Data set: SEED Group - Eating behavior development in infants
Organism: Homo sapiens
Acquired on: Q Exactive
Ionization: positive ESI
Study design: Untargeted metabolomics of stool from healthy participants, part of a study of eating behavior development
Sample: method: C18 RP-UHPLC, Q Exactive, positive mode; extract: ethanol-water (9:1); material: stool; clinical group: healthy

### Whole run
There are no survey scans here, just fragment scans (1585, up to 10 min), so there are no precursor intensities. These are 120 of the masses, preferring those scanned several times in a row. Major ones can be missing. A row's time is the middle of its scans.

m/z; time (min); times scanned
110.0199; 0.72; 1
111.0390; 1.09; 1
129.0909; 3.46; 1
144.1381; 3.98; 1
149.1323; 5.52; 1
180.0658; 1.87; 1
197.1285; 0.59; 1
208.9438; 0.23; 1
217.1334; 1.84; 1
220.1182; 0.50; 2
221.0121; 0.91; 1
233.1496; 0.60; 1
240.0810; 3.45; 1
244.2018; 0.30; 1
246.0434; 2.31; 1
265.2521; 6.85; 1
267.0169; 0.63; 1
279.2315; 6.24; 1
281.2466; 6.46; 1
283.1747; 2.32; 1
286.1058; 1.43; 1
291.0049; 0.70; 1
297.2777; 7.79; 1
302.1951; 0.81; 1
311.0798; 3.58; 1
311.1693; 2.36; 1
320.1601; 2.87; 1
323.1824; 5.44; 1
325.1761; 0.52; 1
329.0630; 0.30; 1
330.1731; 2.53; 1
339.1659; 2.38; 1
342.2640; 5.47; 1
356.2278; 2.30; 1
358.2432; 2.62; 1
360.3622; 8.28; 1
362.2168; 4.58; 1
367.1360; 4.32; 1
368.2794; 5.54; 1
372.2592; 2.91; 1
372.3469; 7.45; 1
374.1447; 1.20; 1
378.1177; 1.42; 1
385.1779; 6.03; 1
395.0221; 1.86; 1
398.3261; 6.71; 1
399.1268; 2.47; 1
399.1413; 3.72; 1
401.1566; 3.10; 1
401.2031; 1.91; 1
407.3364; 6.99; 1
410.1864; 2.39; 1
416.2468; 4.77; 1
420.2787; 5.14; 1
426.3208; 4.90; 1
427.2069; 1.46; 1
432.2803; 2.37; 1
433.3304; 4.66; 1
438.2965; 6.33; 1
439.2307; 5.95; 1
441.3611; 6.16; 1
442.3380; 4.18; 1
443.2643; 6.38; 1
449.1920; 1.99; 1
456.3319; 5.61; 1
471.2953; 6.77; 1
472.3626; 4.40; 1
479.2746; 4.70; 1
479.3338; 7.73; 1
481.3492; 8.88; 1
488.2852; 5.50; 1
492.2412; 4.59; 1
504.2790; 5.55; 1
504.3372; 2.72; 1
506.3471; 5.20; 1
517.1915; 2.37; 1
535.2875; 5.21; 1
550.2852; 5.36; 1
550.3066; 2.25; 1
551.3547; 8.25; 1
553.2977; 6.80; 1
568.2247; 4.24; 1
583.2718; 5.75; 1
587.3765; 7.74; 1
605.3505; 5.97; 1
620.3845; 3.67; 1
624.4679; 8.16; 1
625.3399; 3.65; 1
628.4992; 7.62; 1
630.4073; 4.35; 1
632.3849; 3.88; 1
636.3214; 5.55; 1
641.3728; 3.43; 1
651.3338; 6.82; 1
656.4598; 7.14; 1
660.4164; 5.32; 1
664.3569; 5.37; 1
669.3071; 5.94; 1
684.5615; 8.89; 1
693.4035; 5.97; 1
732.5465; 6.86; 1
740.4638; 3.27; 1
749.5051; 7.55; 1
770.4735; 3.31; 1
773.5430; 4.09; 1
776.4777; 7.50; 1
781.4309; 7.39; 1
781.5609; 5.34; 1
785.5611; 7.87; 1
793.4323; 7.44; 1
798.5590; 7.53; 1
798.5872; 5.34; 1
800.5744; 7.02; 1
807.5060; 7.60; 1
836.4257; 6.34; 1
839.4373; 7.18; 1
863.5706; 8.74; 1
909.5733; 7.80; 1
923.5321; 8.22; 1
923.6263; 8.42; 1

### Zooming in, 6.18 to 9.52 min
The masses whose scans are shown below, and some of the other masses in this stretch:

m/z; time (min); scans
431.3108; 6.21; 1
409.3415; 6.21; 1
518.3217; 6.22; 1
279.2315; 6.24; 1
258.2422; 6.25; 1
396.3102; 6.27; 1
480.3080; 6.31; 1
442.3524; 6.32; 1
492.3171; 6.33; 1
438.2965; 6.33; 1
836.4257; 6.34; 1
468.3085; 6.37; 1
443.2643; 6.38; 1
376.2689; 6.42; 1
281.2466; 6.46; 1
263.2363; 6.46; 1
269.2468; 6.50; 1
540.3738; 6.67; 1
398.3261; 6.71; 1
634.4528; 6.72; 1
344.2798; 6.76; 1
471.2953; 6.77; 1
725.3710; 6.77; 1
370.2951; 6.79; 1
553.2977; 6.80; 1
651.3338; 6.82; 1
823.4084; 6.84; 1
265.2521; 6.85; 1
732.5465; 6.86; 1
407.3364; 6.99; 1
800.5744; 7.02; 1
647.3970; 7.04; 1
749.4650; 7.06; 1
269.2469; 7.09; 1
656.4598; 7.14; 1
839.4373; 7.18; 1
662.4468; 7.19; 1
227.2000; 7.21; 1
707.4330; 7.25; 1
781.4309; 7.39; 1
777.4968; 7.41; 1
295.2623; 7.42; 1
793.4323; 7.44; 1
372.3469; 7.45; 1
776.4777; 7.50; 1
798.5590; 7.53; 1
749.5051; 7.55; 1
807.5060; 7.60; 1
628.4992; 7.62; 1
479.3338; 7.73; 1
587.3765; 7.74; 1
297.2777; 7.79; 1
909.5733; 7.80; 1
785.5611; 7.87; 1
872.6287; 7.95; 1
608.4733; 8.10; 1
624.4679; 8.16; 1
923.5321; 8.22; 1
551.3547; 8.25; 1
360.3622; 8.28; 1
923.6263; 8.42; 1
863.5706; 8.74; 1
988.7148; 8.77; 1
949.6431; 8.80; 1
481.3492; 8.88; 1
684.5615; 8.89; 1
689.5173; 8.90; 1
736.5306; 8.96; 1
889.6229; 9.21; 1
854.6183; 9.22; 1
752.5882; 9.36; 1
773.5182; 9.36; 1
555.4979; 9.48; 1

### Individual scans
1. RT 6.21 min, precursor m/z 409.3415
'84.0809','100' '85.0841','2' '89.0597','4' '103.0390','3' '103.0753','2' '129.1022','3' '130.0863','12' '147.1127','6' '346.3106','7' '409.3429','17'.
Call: Likely formula C24H44N2O3 ([M+H]+, ion C24H45N2O3+). Likely class: Carboxylic acids and derivatives.
Peaks: 409.3429: C24H45N2O3+ precursor; 346.3106: C23H40NO+ loss of CH5NO2; 147.1127: C6H15N2O2+; 130.0863: C6H12NO2+; 84.0809: C5H10N+

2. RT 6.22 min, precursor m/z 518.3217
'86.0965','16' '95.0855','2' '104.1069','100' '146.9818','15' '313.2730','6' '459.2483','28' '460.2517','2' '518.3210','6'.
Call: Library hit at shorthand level: LPC 16:0 | C24H50NO7P | [M+Na]+.
Peaks: 518.3210: C24H50NNaO7P+ precursor; 459.2483: C21H41NaO7P+ loss of C3H9N; 313.2730: C19H37O3+; 146.9818: C2H5NaO4P+; 104.1069: C5H14NO+; 95.0855: C7H11+; 86.0965: C5H12N+

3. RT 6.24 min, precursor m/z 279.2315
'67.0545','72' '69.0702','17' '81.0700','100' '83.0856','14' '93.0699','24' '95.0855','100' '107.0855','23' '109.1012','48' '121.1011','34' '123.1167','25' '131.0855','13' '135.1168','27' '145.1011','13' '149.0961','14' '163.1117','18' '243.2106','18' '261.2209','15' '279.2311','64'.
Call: Ion formula C18H31O2+; adduct and structure open.
Peaks: 279.2311: C18H31O2+ precursor; 261.2209: C18H29O+ loss of H2O; 243.2106: C18H27+ loss of 2 H2O; 163.1117: C11H15O+; 149.0961: C10H13O+; 145.1011: C11H13+; 135.1168: C10H15+; 131.0855: C10H11+; 123.1167: C9H15+; 121.1011: C9H13+; 109.1012: C8H13+; 107.0855: C8H11+; 95.0855: C7H11+; 93.0699: C7H9+; 83.0856: C6H11+; 81.0700: C6H9+; 69.0702: C5H9+; 67.0545: C5H7+

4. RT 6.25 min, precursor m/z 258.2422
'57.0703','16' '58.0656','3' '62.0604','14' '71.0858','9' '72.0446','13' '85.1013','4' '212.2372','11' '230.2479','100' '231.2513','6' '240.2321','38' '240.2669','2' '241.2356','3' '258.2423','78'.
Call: Ion formula C15H32NO2+; adduct and structure open.
Peaks: 258.2423: C15H32NO2+ precursor; 240.2321: C15H30NO+ loss of H2O; 230.2479: C14H32NO+ loss of CO; 212.2372: C14H30N+ loss of CH2O2; 72.0446: C3H6NO+; 71.0858: C5H11+; 62.0604: C2H8NO+; 57.0703: C4H9+

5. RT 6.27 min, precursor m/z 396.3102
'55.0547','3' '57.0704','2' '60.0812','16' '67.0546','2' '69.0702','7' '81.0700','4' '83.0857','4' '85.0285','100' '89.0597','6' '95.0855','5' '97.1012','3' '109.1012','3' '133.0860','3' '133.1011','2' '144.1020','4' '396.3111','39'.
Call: Ion formula C23H42NO4+; adduct and structure open. Likely class: Fatty Acyls.
Peaks: 396.3111: C23H42NO4+ precursor; 95.0855: C7H11+; 85.0285: C4H5O2+; 81.0700: C6H9+; 69.0702: C5H9+; 60.0812: C3H10N+

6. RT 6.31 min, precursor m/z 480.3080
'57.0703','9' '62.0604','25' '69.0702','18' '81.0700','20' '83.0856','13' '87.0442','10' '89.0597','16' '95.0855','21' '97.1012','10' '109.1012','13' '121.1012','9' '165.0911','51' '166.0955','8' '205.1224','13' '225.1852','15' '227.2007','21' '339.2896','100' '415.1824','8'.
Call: LPE 18:1, C23H46NO7P, [M+H]+; lysophosphatidylethanolamine by its class-specific fragments.
Peaks: 339.2896: C21H39O3+; 227.2007: C14H27O2+; 225.1852: C14H25O2+; 205.1224: C13H17O2+; 165.0911: C10H13O2+; 121.1012: C9H13+; 109.1012: C8H13+; 97.1012: C7H13+; 95.0855: C7H11+; 89.0597: C4H9O2+; 87.0442: C4H7O2+; 83.0856: C6H11+; 81.0700: C6H9+; 69.0702: C5H9+; 62.0604: C2H8NO+; 57.0703: C4H9+

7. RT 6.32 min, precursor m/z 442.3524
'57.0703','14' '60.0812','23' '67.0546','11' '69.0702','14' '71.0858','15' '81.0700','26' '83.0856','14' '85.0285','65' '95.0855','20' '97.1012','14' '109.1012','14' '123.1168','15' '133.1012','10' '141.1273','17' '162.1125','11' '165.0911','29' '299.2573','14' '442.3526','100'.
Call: acylcarnitine; CAR 18:1;O; C25H47NO5; [M+H]+.
Peaks: 442.3526: C25H48NO5+ precursor; 299.2573: C18H35O3+; 165.0911: C10H13O2+; 162.1125: C7H16NO3+; 141.1273: C9H17O+; 123.1168: C9H15+; 109.1012: C8H13+; 97.1012: C7H13+; 95.0855: C7H11+; 85.0285: C4H5O2+; 83.0856: C6H11+; 81.0700: C6H9+; 71.0858: C5H11+; 69.0702: C5H9+; 67.0546: C5H7+; 60.0812: C3H10N+; 57.0703: C4H9+

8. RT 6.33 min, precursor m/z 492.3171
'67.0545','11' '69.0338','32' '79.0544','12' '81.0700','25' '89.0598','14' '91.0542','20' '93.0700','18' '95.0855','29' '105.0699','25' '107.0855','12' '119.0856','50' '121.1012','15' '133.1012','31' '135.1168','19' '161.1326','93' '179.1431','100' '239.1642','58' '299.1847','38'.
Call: Likely formula C24H42O9 ([M+NH4]+, ion C24H46NO9+).
Peaks: 299.1847: C16H27O5+; 239.1642: C14H23O3+; 179.1431: C12H19O+; 161.1326: C12H17+; 135.1168: C10H15+; 121.1012: C9H13+; 119.0856: C9H11+; 107.0855: C8H11+; 105.0699: C8H9+; 95.0855: C7H11+; 93.0700: C7H9+; 91.0542: C7H7+; 89.0598: C4H9O2+; 81.0700: C6H9+; 79.0544: C6H7+; 69.0338: C4H5O+; 67.0545: C5H7+

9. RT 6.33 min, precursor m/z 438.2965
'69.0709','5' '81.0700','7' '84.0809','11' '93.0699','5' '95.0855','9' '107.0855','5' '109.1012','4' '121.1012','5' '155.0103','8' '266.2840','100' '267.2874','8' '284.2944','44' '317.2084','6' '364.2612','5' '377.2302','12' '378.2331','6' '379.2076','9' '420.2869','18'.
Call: C21H44NO6P, [M+H]+: LPE O-16:1 or an isomer (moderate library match).
Peaks: 420.2869: C21H43NO5P+ loss of H2O; 364.2612: C18H39NO4P+ loss of C3H6O2; 284.2944: C18H38NO+; 266.2840: C18H36N+; 155.0103: C3H8O5P+; 95.0855: C7H11+; 84.0809: C5H10N+; 81.0700: C6H9+

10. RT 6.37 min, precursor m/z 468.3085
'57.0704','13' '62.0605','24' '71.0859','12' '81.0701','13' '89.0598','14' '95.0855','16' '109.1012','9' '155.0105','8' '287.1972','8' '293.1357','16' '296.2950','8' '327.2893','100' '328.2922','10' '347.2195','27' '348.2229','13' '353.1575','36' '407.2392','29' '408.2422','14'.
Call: lysophosphatidylethanolamine; LPE 17:0; C22H46NO7P; [M+H]+.
Peaks: 327.2893: C20H39O3+; 296.2950: C19H38NO+; 155.0105: C3H8O5P+; 109.1012: C8H13+; 95.0855: C7H11+; 89.0598: C4H9O2+; 81.0701: C6H9+; 71.0859: C5H11+; 62.0605: C2H8NO+; 57.0704: C4H9+

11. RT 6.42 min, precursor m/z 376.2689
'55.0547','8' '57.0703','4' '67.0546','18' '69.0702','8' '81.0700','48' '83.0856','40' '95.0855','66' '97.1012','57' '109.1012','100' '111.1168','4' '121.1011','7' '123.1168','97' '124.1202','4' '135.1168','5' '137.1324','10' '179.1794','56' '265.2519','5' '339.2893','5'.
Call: Likely formula C19H34O6 ([M+NH4]+, ion C19H38NO6+).
Peaks: 265.2519: C18H33O+; 179.1794: C13H23+; 137.1324: C10H17+; 135.1168: C10H15+; 123.1168: C9H15+; 121.1011: C9H13+; 109.1012: C8H13+; 97.1012: C7H13+; 95.0855: C7H11+; 83.0856: C6H11+; 81.0700: C6H9+; 69.0702: C5H9+; 67.0546: C5H7+; 55.0547: C4H7+
Candidates for C19H34O6 [M+NH4]+, with the chance of each: (8,10-diacetyloxy-5,7,9-trimethyldecyl) acetate, CC(=O)OCCCCC(C)CC(C)C(OC(C)=O)C(C)COC(C)=O, p=0.08; 2,2-bis(acetyloxymethyl)undecyl acetate, CCCCCCCCCC(COC(C)=O)(COC(C)=O)COC(C)=O, p=0.06; CCCCCCCCCCC(OC(C)=O)C(COC(C)=O)OC(C)=O (in silico), p=0.03; something else, p=0.83

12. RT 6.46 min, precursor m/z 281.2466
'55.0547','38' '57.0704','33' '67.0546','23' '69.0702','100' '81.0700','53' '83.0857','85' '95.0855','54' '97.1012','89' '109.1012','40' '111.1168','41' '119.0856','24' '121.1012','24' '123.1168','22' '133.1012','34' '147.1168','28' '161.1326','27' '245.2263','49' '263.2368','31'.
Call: Ion formula C18H33O2+; adduct and structure open.
Peaks: 263.2368: C18H31O+ loss of H2O; 245.2263: C18H29+ loss of 2 H2O; 147.1168: C11H15+; 123.1168: C9H15+; 121.1012: C9H13+; 119.0856: C9H11+; 111.1168: C8H15+; 109.1012: C8H13+; 97.1012: C7H13+; 95.0855: C7H11+; 83.0857: C6H11+; 81.0700: C6H9+; 69.0702: C5H9+; 67.0546: C5H7+; 57.0704: C4H9+; 55.0547: C4H7+

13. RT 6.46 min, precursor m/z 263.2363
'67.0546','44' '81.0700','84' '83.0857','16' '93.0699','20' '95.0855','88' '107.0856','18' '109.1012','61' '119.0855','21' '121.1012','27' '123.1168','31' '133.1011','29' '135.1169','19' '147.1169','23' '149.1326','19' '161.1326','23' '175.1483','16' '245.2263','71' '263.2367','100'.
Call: Ion formula C18H31O+; adduct and structure open.
Peaks: 263.2367: C18H31O+ precursor; 245.2263: C18H29+ loss of H2O; 175.1483: C13H19+ loss of C5H12O; 161.1326: C12H17+; 149.1326: C11H17+; 147.1169: C11H15+; 135.1169: C10H15+; 123.1168: C9H15+; 121.1012: C9H13+; 119.0855: C9H11+; 109.1012: C8H13+; 107.0856: C8H11+; 95.0855: C7H11+; 93.0699: C7H9+; 83.0857: C6H11+; 81.0700: C6H9+; 67.0546: C5H7+

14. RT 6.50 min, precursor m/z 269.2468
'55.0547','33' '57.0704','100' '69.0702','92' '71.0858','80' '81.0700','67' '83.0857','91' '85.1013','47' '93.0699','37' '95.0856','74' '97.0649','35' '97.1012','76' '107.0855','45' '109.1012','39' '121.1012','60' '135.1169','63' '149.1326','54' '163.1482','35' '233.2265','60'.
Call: Ion formula C17H33O2+; adduct and structure open.
Peaks: 233.2265: C17H29+ loss of 2 H2O; 135.1169: C10H15+; 121.1012: C9H13+; 109.1012: C8H13+; 107.0855: C8H11+; 97.1012: C7H13+; 97.0649: C6H9O+; 95.0856: C7H11+; 93.0699: C7H9+; 85.1013: C6H13+; 83.0857: C6H11+; 81.0700: C6H9+; 71.0858: C5H11+; 69.0702: C5H9+; 57.0704: C4H9+; 55.0547: C4H7+
Candidates for C17H34O3 [M+H-H2O]+, with the chance of each: methyl 7-hydroxyhexadecanoate, CCCCCCCCCC(O)CCCCCC(=O)OC, p=0.07; methyl 10-hydroxyhexadecanoate, CCCCCCC(O)CCCCCCCCC(=O)OC, p=0.07; methyl 8-hydroxyhexadecanoate, CCCCCCCCC(O)CCCCCCC(=O)OC, p=0.06; methyl 6-hydroxyhexadecanoate, CCCCCCCCCCC(O)CCCCC(=O)OC, p=0.05; methyl 9-hydroxyhexadecanoate, CCCCCCCC(O)CCCCCCCC(=O)OC, p=0.03; something else, p=0.72

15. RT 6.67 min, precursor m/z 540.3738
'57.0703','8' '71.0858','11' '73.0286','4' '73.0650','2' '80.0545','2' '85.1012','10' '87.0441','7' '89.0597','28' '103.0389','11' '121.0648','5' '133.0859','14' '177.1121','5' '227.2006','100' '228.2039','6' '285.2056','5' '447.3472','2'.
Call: Likely formula C26H50O10 ([M+NH4]+, ion C26H54NO10+).
Peaks: 285.2056: C16H29O4+; 227.2006: C14H27O2+; 177.1121: C8H17O4+; 121.0648: C8H9O+; 103.0389: C4H7O3+; 89.0597: C4H9O2+; 87.0441: C4H7O2+; 85.1012: C6H13+; 73.0286: C3H5O2+; 71.0858: C5H11+; 57.0703: C4H9+

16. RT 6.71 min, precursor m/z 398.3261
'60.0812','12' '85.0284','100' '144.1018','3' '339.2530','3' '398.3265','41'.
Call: Ion formula C23H44NO4+; adduct and structure open. Likely class: Fatty Acyls.
Peaks: 398.3265: C23H44NO4+ precursor; 85.0284: C4H5O2+; 60.0812: C3H10N+

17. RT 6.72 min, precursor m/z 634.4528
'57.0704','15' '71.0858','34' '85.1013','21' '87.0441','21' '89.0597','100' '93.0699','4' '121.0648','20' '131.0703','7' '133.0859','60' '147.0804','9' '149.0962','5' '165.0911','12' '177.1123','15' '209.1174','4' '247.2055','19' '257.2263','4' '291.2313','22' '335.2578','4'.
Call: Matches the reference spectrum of Nonoxynol-9. Formula C33H60O10, ion [M+NH4]+, structure CCCCCCCCCc1ccc(OCCOCCOCCOCCOCCOCCOCCOCCOCCO)cc1.
Peaks: 335.2578: C21H35O3+ from *CCOCCOCCOc1ccc(CCCCCCCCC)cc1; 291.2313: C19H31O2+ from *CCOCCOc1ccc(CCCCCCCCC)cc1; 247.2055: C17H27O+ from *CCOc1ccc(CCCCCCCCC)cc1; 209.1174: C12H17O3+; 177.1123: C8H17O4+ from *CCOCCOCCOCCO; 165.0911: C10H13O2+; 149.0962: C10H13O+; 147.0804: C10H11O+; 131.0703: C6H11O3+; 121.0648: C8H9O+; 93.0699: C7H9+; 89.0597: C4H9O2+ from *CCOCCO; 87.0441: C4H7O2+; 85.1013: C6H13+ from *CCCCCC; 71.0858: C5H11+ from *CCCCC; 57.0704: C4H9+ from *CCCC

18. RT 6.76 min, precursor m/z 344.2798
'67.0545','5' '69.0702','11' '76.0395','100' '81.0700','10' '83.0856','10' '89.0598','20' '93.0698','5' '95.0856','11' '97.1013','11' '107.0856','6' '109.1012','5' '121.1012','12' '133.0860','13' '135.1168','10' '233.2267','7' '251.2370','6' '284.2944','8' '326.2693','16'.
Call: Ion formula C19H38NO4+; adduct and structure open.
Peaks: 326.2693: C19H36NO3+ loss of H2O; 251.2370: C17H31O+ loss of C2H7NO3; 233.2267: C17H29+; 135.1168: C10H15+; 121.1012: C9H13+; 109.1012: C8H13+; 107.0856: C8H11+; 97.1013: C7H13+; 95.0856: C7H11+; 93.0698: C7H9+; 83.0856: C6H11+; 81.0700: C6H9+; 76.0395: C2H6NO2+; 69.0702: C5H9+; 67.0545: C5H7+

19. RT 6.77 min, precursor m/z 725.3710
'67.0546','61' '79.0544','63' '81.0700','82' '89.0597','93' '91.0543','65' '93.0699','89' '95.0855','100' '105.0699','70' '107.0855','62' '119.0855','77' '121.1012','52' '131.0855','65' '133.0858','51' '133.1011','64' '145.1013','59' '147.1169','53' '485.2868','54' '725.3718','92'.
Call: Level 4: C37H56O14 | [M+H]+.
Peaks: 725.3718: C37H57O14+ precursor; 147.1169: C11H15+; 145.1013: C11H13+; 131.0855: C10H11+; 121.1012: C9H13+; 119.0855: C9H11+; 107.0855: C8H11+; 105.0699: C8H9+; 95.0855: C7H11+; 93.0699: C7H9+; 91.0543: C7H7+; 89.0597: C4H9O2+; 81.0700: C6H9+; 79.0544: C6H7+; 67.0546: C5H7+

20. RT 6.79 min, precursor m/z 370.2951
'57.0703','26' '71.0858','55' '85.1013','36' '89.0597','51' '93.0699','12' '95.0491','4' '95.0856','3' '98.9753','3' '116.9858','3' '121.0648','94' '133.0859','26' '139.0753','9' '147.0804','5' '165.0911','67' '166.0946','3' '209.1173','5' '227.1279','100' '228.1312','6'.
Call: Likely formula C21H36O4 ([M+NH4]+, ion C21H40NO4+).
Peaks: 227.1279: C12H19O4+; 165.0911: C10H13O2+; 147.0804: C10H11O+; 139.0753: C8H11O2+; 121.0648: C8H9O+; 95.0491: C6H7O+; 93.0699: C7H9+; 85.1013: C6H13+; 71.0858: C5H11+; 57.0703: C4H9+
Candidates for C21H36O4 [M+NH4]+, with the chance of each: CCCCCCC(C)(C)c1ccc(OCCOCCOCCO)cc1, p=0.29; something else, p=0.71

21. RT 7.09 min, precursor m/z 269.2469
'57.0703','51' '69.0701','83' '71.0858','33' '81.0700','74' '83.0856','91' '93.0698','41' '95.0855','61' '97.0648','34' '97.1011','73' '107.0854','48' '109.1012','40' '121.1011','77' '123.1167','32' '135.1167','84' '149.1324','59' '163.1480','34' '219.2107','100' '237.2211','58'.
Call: Ion formula C17H33O2+; adduct and structure open.
Peaks: 237.2211: C16H29O+ loss of CH4O; 219.2107: C16H27+; 135.1167: C10H15+; 123.1167: C9H15+; 121.1011: C9H13+; 109.1012: C8H13+; 107.0854: C8H11+; 97.1011: C7H13+; 97.0648: C6H9O+; 95.0855: C7H11+; 93.0698: C7H9+; 83.0856: C6H11+; 81.0700: C6H9+; 71.0858: C5H11+; 69.0701: C5H9+; 57.0703: C4H9+
Candidates for C17H34O3 [M+H-H2O]+, with the chance of each: methyl 7-hydroxyhexadecanoate, CCCCCCCCCC(O)CCCCCC(=O)OC, p=0.07; methyl 10-hydroxyhexadecanoate, CCCCCCC(O)CCCCCCCCC(=O)OC, p=0.07; methyl 8-hydroxyhexadecanoate, CCCCCCCCC(O)CCCCCCC(=O)OC, p=0.06; methyl 6-hydroxyhexadecanoate, CCCCCCCCCCC(O)CCCCC(=O)OC, p=0.05; methyl 9-hydroxyhexadecanoate, CCCCCCCC(O)CCCCCCCC(=O)OC, p=0.03; something else, p=0.72

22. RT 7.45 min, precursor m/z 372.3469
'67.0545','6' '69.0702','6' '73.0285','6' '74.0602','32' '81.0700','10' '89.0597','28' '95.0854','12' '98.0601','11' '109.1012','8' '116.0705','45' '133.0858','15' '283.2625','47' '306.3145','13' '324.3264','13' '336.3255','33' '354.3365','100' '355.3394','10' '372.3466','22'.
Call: Likely formula C22H45NO3 ([M+H]+, ion C22H46NO3+).
Peaks: 372.3466: C22H46NO3+ precursor; 354.3365: C22H44NO2+ loss of H2O; 336.3255: C22H42NO+ loss of 2 H2O; 324.3264: C21H42NO+ loss of CH4O2; 306.3145: C21H40N+; 283.2625: C18H35O2+ loss of C4H11NO; 116.0705: C5H10NO2+; 109.1012: C8H13+; 98.0601: C5H8NO+; 95.0854: C7H11+; 81.0700: C6H9+; 74.0602: C3H8NO+; 73.0285: C3H5O2+; 69.0702: C5H9+; 67.0545: C5H7+
Candidates for C22H45NO3 [M+H]+, with the chance of each: 1-hydroxy-2-(2-hydroxyethylamino)icosan-3-one, CCCCCCCCCCCCCCCCCC(=O)C(CO)NCCO, p=0.13; 6-hexadecyl-4-(hydroxymethyl)-2-methyl-1,3-oxazinan-5-ol, CCCCCCCCCCCCCCCCC1OC(C)NC(CO)C1O, p=0.03; something else, p=0.84

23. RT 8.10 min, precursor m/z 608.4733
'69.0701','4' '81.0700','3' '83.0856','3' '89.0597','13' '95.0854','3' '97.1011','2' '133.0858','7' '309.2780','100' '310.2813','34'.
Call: Likely formula C32H62O9 ([M+NH4]+, ion C32H66NO9+).
Peaks: 309.2780: C20H37O2+; 69.0701: C5H9+
Candidates for C32H62O9 [M+NH4]+, with the chance of each: CCCCCCCCC=CCCCCCCCC(=O)OCCOCCOCCOCCOCCOCCOCCO (in silico), p=0.17; something else, p=0.83

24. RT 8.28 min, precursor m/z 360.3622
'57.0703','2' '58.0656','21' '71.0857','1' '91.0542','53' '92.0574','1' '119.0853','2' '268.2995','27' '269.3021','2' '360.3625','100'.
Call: Ion formula C25H46N+; adduct and structure open.
Peaks: 360.3625: C25H46N+ precursor; 268.2995: C18H38N+ loss of C7H8; 91.0542: C7H7+; 58.0656: C3H8N+

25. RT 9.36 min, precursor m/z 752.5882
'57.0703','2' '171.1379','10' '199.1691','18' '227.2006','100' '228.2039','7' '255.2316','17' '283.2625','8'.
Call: Tentatively CCCCCCCCCCCC(=O)OCCOCCOCCOCCOCCOCCOCCOCCOC(=O)CCCCCCCCCCC or a related isomer (C40H78O11, [M+NH4]+).
Peaks: 283.2625: C18H35O2+; 255.2316: C16H31O2+; 227.2006: C14H27O2+; 199.1691: C12H23O2+; 171.1379: C10H19O2+

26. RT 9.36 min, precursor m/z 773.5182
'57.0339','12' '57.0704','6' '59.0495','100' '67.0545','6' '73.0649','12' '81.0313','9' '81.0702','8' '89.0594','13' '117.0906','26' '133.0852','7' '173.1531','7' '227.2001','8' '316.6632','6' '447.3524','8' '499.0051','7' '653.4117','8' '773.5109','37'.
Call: Appears at about the same time as scan 25, and the two masses fit one molecule, C40H78O11, as [M+NH4]+ there and [M+K]+ here. That would make the ion C40H78KO11+.
Peaks: 773.5109: C40H78KO11+ precursor; 227.2001: C14H27O2+; 173.1531: C10H21O2+; 117.0906: C6H13O2+; 81.0702: C6H9+; 73.0649: C4H9O+; 67.0545: C5H7+; 59.0495: C3H7O+; 57.0704: C4H9+; 57.0339: C3H5O+

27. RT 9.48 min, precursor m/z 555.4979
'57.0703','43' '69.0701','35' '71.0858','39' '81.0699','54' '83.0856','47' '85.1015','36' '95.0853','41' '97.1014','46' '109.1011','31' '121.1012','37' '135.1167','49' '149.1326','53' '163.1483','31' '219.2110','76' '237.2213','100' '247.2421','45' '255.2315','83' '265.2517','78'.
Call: Likely formula C34H66O5 ([M+H]+, ion C34H67O5+).
Peaks: 265.2517: C18H33O+; 255.2315: C16H31O2+; 247.2421: C18H31+; 237.2213: C16H29O+; 219.2110: C16H27+; 163.1483: C12H19+; 149.1326: C11H17+; 135.1167: C10H15+; 121.1012: C9H13+; 109.1011: C8H13+; 97.1014: C7H13+; 95.0853: C7H11+; 85.1015: C6H13+; 83.0856: C6H11+; 81.0699: C6H9+; 71.0858: C5H11+; 69.0701: C5H9+; 57.0703: C4H9+

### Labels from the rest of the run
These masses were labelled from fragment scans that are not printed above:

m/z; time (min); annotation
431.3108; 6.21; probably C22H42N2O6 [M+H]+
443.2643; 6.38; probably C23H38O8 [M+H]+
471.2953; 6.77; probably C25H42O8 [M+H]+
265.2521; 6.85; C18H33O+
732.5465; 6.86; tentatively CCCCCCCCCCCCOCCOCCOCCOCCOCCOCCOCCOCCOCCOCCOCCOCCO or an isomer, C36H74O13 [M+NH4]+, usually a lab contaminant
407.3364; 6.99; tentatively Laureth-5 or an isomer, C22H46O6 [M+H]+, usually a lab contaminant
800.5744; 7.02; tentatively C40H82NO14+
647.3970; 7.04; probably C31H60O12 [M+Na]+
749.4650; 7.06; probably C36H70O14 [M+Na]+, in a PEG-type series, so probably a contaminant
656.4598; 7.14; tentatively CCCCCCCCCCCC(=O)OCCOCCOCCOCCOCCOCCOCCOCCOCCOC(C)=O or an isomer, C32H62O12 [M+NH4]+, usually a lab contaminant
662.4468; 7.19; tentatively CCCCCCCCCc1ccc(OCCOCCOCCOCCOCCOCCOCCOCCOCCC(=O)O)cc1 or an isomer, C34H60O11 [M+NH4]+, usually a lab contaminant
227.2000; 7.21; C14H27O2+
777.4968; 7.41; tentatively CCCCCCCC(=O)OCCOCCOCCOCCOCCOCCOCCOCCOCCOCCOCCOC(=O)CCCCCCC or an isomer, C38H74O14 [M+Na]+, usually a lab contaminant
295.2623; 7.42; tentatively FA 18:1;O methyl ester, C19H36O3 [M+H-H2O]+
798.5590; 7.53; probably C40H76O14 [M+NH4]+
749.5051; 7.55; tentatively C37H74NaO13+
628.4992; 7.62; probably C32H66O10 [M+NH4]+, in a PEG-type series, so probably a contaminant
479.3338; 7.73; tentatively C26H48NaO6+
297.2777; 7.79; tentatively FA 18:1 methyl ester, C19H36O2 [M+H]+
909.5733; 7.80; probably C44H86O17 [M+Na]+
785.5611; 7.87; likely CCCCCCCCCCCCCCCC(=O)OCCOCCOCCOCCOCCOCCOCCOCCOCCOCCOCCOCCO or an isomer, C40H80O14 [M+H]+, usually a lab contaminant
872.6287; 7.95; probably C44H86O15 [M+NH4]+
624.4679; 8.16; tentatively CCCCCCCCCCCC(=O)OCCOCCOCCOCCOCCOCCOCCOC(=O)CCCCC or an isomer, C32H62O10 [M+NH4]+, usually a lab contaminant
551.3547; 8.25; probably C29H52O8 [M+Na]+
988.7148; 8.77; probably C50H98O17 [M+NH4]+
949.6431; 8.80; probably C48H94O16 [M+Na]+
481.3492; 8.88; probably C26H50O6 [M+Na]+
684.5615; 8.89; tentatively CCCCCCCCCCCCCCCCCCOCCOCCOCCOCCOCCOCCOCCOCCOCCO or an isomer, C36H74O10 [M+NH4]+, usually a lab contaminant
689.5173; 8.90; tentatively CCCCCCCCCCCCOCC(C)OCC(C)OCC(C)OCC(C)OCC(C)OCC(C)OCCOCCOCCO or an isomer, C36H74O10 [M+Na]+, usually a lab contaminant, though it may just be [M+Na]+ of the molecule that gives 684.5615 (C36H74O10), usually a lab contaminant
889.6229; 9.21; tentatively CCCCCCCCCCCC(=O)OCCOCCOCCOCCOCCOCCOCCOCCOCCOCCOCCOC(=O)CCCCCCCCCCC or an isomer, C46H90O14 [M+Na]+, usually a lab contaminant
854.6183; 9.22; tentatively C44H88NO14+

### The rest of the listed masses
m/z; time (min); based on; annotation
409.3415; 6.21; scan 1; probably C24H44N2O3 [M+H]+
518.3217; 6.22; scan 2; putatively LPC 16:0, C24H50NO7P [M+Na]+
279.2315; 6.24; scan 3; C18H31O2+
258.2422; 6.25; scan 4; C15H32NO2+
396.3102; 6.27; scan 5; C23H42NO4+
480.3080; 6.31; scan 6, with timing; LPE 18:1, C23H46NO7P [M+H]+, though it may just be [M+K]+ of the molecule that gives 442.3524 (CAR 18:1;O)
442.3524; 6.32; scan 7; CAR 18:1;O, C25H47NO5 [M+H]+
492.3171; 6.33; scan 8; probably C24H42O9 [M+NH4]+
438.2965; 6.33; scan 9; tentatively LPE O-16:1 or an isomer, C21H44NO6P [M+H]+
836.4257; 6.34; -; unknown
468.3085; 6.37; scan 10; LPE 17:0, C22H46NO7P [M+H]+
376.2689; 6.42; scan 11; probably C19H34O6 [M+NH4]+
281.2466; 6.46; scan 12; C18H33O2+
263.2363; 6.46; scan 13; C18H31O+
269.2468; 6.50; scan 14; C17H33O2+
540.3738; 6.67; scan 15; probably C26H50O10 [M+NH4]+
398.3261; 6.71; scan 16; C23H44NO4+
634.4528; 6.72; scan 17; putatively Nonoxynol-9, C33H60O10 [M+NH4]+, usually a lab contaminant
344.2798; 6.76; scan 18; C19H38NO4+
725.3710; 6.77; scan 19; probably C37H56O14 [M+H]+
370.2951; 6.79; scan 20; probably C21H36O4 [M+NH4]+, in a PEG-type series, so probably a contaminant
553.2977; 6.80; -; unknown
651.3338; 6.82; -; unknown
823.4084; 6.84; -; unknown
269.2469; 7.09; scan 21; C17H33O2+
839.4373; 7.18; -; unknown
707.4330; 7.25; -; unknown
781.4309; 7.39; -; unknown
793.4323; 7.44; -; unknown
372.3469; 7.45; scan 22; probably C22H45NO3 [M+H]+
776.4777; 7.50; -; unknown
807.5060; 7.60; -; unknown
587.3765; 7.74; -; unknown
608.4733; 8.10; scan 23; probably C32H62O9 [M+NH4]+
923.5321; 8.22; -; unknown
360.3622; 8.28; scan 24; C25H46N+
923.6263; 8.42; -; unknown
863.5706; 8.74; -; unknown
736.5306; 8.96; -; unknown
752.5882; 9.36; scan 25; tentatively CCCCCCCCCCCC(=O)OCCOCCOCCOCCOCCOCCOCCOCCOC(=O)CCCCCCCCCCC or an isomer, C40H78O11 [M+NH4]+, usually a lab contaminant
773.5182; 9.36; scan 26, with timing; probably [M+K]+ of the molecule that gives 752.5882 (C40H78O11), usually a lab contaminant
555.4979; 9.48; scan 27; probably C34H66O5 [M+H]+

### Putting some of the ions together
- At 9.36 min, 2 masses probably come from one molecule, tentatively CCCCCCCCCCCC(=O)OCCOCCOCCOCCOCCOCCOCCOCCOC(=O)CCCCCCCCCCC or an isomer (C40H78O11), usually a lab contaminant: 752.5882 [M+NH4]+ and 773.5182 [M+K]+.